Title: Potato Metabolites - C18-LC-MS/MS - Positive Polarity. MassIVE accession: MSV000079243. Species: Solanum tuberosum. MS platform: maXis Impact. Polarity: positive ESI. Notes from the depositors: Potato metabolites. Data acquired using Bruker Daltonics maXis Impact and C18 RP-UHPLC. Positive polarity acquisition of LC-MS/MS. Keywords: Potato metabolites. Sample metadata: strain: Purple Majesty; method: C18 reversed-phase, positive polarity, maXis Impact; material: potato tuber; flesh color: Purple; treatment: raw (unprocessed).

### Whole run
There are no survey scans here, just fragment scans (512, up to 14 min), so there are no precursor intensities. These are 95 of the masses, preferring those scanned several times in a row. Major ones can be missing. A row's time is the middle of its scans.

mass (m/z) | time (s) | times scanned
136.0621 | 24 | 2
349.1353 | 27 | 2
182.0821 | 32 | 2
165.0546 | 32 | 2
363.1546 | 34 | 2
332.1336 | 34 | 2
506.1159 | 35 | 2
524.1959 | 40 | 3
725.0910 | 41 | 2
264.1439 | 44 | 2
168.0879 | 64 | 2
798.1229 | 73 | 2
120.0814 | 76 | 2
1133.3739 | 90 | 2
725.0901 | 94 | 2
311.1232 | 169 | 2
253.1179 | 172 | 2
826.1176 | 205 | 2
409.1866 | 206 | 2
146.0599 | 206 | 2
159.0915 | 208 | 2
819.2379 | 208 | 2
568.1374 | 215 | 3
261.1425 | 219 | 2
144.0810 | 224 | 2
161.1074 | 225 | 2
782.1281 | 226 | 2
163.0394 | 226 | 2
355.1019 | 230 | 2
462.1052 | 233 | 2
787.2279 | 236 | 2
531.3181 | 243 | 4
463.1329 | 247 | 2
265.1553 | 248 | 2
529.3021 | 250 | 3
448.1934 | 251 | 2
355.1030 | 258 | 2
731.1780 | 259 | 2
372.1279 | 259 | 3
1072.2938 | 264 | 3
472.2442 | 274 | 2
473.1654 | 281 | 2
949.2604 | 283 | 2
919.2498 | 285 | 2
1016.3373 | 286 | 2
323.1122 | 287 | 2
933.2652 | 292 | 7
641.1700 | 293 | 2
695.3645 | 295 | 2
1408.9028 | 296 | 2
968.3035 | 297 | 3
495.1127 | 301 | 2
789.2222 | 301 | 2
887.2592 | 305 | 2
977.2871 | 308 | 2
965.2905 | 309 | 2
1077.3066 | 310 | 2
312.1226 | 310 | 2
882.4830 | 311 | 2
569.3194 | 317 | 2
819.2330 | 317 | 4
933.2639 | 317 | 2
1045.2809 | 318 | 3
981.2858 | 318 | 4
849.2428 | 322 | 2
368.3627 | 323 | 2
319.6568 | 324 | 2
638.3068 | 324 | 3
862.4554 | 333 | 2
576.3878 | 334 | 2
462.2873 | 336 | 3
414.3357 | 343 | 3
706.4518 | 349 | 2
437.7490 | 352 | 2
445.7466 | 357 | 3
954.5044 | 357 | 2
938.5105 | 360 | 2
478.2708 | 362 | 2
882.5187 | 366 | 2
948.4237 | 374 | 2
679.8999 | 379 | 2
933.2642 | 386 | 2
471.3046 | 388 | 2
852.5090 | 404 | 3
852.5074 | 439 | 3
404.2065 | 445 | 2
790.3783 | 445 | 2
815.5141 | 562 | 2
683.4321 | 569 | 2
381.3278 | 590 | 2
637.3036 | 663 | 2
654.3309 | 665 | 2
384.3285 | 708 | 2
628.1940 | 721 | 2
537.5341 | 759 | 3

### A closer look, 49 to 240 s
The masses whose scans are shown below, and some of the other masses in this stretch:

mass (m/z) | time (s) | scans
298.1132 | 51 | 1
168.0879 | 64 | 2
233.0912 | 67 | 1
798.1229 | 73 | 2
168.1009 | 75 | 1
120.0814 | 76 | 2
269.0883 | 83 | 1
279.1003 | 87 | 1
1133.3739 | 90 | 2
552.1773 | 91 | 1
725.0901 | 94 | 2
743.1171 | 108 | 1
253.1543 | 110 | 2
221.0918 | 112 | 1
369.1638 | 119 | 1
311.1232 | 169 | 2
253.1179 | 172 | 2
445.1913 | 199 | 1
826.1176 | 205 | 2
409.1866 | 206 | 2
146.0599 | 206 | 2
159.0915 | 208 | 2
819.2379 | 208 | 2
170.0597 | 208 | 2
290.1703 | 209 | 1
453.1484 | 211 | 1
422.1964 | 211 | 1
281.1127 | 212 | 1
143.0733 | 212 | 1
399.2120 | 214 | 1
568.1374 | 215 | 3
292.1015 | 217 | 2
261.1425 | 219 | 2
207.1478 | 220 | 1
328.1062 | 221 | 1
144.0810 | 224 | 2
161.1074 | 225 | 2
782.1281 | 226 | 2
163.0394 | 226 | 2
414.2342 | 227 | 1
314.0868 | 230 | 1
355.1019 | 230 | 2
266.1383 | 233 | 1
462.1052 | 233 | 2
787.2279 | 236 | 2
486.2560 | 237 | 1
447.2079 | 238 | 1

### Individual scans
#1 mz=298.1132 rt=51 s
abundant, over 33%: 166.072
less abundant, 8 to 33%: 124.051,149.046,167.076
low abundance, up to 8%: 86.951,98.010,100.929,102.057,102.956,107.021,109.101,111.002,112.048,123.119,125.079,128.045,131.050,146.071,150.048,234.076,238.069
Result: Ion formula probably C11H16N5O5+.
Peaks:
  124.051 C5H6N3O+
  149.046 C6H5N4O+
  166.072 C6H8N5O+

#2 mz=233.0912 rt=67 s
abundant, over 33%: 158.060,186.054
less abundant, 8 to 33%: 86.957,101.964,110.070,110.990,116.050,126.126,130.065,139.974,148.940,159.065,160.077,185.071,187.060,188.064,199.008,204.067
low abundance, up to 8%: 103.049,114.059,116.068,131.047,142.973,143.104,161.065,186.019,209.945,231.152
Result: Ion formula probably C12H13N2O3+.
Peaks:
  103.049 C3H7N2O2+
  130.065 C9H8N+
  158.060 C10H8NO+ loss of C2H5NO2
  160.077 C10H10NO+ loss of C2H3NO2
  185.071 C11H9N2O+ loss of CH4O2
  186.054 C11H8NO2+ loss of CH5NO

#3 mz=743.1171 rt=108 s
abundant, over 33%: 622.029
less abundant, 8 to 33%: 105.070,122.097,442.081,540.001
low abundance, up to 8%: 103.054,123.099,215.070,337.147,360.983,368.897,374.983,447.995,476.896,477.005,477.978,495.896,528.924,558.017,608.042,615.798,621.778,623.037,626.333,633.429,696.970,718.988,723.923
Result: Fragments with one fitting formula: 122.097 C8H12N+, 105.070 C8H9+, 103.054 C8H7+.

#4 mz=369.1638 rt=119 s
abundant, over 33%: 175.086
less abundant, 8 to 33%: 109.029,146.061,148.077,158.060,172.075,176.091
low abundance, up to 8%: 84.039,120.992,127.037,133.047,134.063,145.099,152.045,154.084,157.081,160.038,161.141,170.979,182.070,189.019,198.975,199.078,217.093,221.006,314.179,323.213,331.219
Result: Fragments with one fitting formula: 161.141 C6H17N4O+, 152.045 C6H6N3O2+.

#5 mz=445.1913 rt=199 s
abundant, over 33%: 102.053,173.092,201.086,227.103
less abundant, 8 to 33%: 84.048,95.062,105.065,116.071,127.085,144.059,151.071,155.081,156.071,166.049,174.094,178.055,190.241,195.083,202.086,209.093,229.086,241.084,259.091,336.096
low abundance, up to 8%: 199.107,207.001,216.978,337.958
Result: Fragments with one fitting formula: 173.092 C7H13N2O3+, 116.071 C5H10NO2+, 105.065 C3H9N2O2+.

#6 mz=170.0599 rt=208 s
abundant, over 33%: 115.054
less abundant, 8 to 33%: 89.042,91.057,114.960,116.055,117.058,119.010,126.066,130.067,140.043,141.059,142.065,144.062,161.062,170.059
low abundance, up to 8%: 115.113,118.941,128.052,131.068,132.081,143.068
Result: Likely formula C11H7NO ([M+H]+, ion C11H8NO+).

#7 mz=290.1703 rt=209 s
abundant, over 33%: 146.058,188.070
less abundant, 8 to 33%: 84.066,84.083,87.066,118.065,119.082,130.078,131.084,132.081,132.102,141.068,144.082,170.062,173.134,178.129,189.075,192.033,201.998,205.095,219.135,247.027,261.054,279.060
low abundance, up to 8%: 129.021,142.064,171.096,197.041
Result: Fragments with one fitting formula: 132.102 C6H14NO2+, 132.081 C9H10N+, 118.065 C8H8N+.

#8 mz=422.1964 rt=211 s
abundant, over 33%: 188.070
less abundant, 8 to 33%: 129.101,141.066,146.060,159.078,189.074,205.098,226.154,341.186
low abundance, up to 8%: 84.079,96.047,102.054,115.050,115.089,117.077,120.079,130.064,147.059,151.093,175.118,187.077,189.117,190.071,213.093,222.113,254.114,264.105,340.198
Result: Ion formula probably C25H28NO5+.
Peaks:
  130.064 C9H8N+
  146.060 C9H8NO+
  188.070 C11H10NO2+
  190.071 C7H12NO5+
  222.113 C12H16NO3+

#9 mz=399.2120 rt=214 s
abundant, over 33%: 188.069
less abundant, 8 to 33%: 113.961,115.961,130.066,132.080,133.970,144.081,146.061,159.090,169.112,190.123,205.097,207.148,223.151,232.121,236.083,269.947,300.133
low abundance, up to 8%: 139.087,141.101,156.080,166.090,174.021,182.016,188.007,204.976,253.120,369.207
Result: Fragments with one fitting formula: 156.080 C11H10N+, 144.081 C10H10N+, 139.087 C7H11N2O+, 132.080 C9H10N+, 130.066 C9H8N+. Often a marker: 130.066 (indole methylene); isomers are possible.

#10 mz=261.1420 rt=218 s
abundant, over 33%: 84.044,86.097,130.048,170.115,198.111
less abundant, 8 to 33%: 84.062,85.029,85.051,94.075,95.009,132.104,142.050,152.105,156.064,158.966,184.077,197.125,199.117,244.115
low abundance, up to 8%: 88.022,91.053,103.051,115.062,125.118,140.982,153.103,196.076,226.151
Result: Mass differences fit NH3 to 244.115, CH2O2 + H2O to 197.125. Fragments with one fitting formula: 86.097 C5H12N+. Often a marker: 86.097 (leucine or isoleucine immonium); isomers are possible.

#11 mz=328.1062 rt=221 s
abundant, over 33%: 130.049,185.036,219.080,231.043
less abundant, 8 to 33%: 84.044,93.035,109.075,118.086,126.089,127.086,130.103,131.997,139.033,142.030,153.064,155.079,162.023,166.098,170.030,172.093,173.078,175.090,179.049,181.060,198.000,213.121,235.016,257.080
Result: Fragments with one fitting formula: 130.049 C5H8NO3+, 118.086 C5H12NO2+, 84.044 C4H6NO+. Often a marker: 84.044 (glutamate or glutamine fragment); isomers are possible.

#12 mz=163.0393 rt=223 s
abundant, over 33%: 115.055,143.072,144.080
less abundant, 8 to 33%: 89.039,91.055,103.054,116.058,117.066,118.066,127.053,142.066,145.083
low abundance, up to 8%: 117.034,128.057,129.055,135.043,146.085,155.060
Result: Ion formula probably C9H7O3+. Possibly formed in the source. Much of the strong signal is not assigned to this ion.

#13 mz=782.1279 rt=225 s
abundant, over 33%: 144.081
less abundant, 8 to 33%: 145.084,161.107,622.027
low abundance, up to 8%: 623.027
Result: Fragments with one fitting formula: 161.107 C10H13N2+, 144.081 C10H10N+.

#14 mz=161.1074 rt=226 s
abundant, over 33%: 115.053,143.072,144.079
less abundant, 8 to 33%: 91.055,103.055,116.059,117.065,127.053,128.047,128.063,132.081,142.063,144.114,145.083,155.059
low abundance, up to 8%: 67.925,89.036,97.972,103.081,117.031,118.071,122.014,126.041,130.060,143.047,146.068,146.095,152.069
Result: Ion formula C10H13N2+; adduct and structure open. This ion alone may not settle the call.

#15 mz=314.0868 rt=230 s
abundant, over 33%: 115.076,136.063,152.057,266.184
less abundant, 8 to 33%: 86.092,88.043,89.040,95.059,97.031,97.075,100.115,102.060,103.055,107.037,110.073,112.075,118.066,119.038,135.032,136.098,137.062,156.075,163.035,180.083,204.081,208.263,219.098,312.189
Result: Tentatively Toyocamycin, N#Cc1cn(C2OC(CO)C(O)C2O)c2ncnc(N)c12 (C12H13N5O4, [M+Na]+).
Peaks:
  95.059 C3H8N2Na+
  97.075 C5H9N2+
  103.055 C8H7+
  112.075 C6H10NO+
  115.076 C6H11O2+
  118.066 C8H8N+
  135.032 C7H5NO2+•
  152.057 C5H6N5O+
  163.035 C5H6N3NaO2+•
Candidates for C12H13N5O4 [M+Na]+, with the chance of each:
  Toyocamycin, N#Cc1cn(C2OC(CO)C(O)C2O)c2ncnc(N)c12: 0.58
  none of these: 0.42

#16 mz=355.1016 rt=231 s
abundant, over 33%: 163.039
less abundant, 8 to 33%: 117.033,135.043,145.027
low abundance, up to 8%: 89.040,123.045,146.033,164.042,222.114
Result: [M+H]+ of C16H18O9, probably Chlorogenic Acid, O=C(C=Cc1ccc(O)c(O)c1)OC1CC(O)(C(=O)O)CC(O)C1O. Class: Cinnamic acids and derivatives.
Peaks:
  117.033 C8H5O+
  135.043 C8H7O2+
  145.027 C9H5O2+
  163.039 C9H7O3+ caffeoyl acylium
Candidates for C16H18O9 [M+H]+, with the chance of each:
  Chlorogenic Acid, O=C(C=Cc1ccc(O)c(O)c1)OC1CC(O)(C(=O)O)CC(O)C1O: 0.83
  Cryptochlorogenic acid, O=C(C=Cc1ccc(O)c(O)c1)OC1C(O)CC(O)(C(=O)O)CC1O: 0.04
  none of these: 0.13

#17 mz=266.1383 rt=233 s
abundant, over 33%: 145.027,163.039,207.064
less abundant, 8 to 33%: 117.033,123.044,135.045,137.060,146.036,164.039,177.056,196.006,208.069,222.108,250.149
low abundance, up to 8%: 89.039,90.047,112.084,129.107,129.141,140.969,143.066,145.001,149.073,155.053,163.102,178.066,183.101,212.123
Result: Ion formula probably C14H20NO4+. This ion alone may not settle the call.
Peaks:
  89.039 C7H5+
  117.033 C8H5O+
  123.044 C7H7O2+
  137.060 C8H9O2+
  145.027 C9H5O2+
  146.036 C9H6O2+•
  163.039 C9H7O3+
  177.056 C10H9O3+ loss of C4H11NO
  183.101 C10H15O3+ loss of C4H5NO

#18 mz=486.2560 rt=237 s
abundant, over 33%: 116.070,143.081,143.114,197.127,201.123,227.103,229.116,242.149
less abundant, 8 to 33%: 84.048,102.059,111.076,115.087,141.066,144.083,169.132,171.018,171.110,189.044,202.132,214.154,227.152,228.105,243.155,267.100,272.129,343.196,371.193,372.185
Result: Fragments with one fitting formula: 143.081 C6H11N2O2+, 116.070 C5H10NO2+, 115.087 C5H11N2O+.

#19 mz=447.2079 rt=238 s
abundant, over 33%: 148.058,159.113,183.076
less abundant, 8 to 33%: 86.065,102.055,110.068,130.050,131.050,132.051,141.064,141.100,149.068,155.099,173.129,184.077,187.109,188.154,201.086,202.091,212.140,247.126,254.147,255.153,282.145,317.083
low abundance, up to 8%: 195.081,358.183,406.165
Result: Fragments with one fitting formula: 130.050 C5H8NO3+, 102.055 C4H8NO2+.

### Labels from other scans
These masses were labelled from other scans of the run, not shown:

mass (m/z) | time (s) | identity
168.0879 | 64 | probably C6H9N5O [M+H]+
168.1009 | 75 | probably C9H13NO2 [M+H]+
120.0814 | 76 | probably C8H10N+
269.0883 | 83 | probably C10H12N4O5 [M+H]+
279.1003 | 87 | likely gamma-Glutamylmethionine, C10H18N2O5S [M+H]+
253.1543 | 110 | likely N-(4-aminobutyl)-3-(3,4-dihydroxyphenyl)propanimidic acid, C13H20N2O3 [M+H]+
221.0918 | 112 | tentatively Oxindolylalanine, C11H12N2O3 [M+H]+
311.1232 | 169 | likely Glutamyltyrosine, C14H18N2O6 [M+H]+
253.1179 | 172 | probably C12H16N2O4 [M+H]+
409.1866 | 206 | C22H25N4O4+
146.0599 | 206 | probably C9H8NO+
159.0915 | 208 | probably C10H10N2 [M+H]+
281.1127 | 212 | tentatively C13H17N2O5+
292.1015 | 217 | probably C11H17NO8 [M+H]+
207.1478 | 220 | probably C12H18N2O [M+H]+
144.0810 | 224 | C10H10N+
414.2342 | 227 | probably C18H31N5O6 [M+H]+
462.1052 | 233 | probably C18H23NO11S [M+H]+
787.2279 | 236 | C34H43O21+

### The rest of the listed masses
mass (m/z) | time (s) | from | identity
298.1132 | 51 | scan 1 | tentatively C11H16N5O5+
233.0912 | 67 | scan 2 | tentatively C12H13N2O3+
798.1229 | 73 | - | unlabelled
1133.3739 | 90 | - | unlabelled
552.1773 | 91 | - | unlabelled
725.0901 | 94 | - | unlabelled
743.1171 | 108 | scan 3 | unlabelled
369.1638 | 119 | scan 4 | unlabelled
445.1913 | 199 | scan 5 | unlabelled
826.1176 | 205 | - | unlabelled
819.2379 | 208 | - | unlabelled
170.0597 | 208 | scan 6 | probably C11H7NO [M+H]+
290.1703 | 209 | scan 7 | unlabelled
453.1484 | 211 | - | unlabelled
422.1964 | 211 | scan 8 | tentatively C25H28NO5+
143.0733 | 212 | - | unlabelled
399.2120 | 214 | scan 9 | unlabelled
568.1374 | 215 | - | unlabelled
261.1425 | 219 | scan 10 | unlabelled
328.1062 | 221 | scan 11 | unlabelled
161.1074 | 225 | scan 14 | probably C10H13N2+
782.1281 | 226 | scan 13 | unlabelled
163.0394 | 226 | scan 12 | tentatively C9H7O3+ (the spectrum may be mixed)
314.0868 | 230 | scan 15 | tentatively Toyocamycin, C12H13N5O4 [M+Na]+
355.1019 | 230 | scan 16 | likely Chlorogenic Acid, C16H18O9 [M+H]+
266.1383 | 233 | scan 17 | tentatively C14H20NO4+
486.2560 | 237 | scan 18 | unlabelled
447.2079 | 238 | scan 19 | unlabelled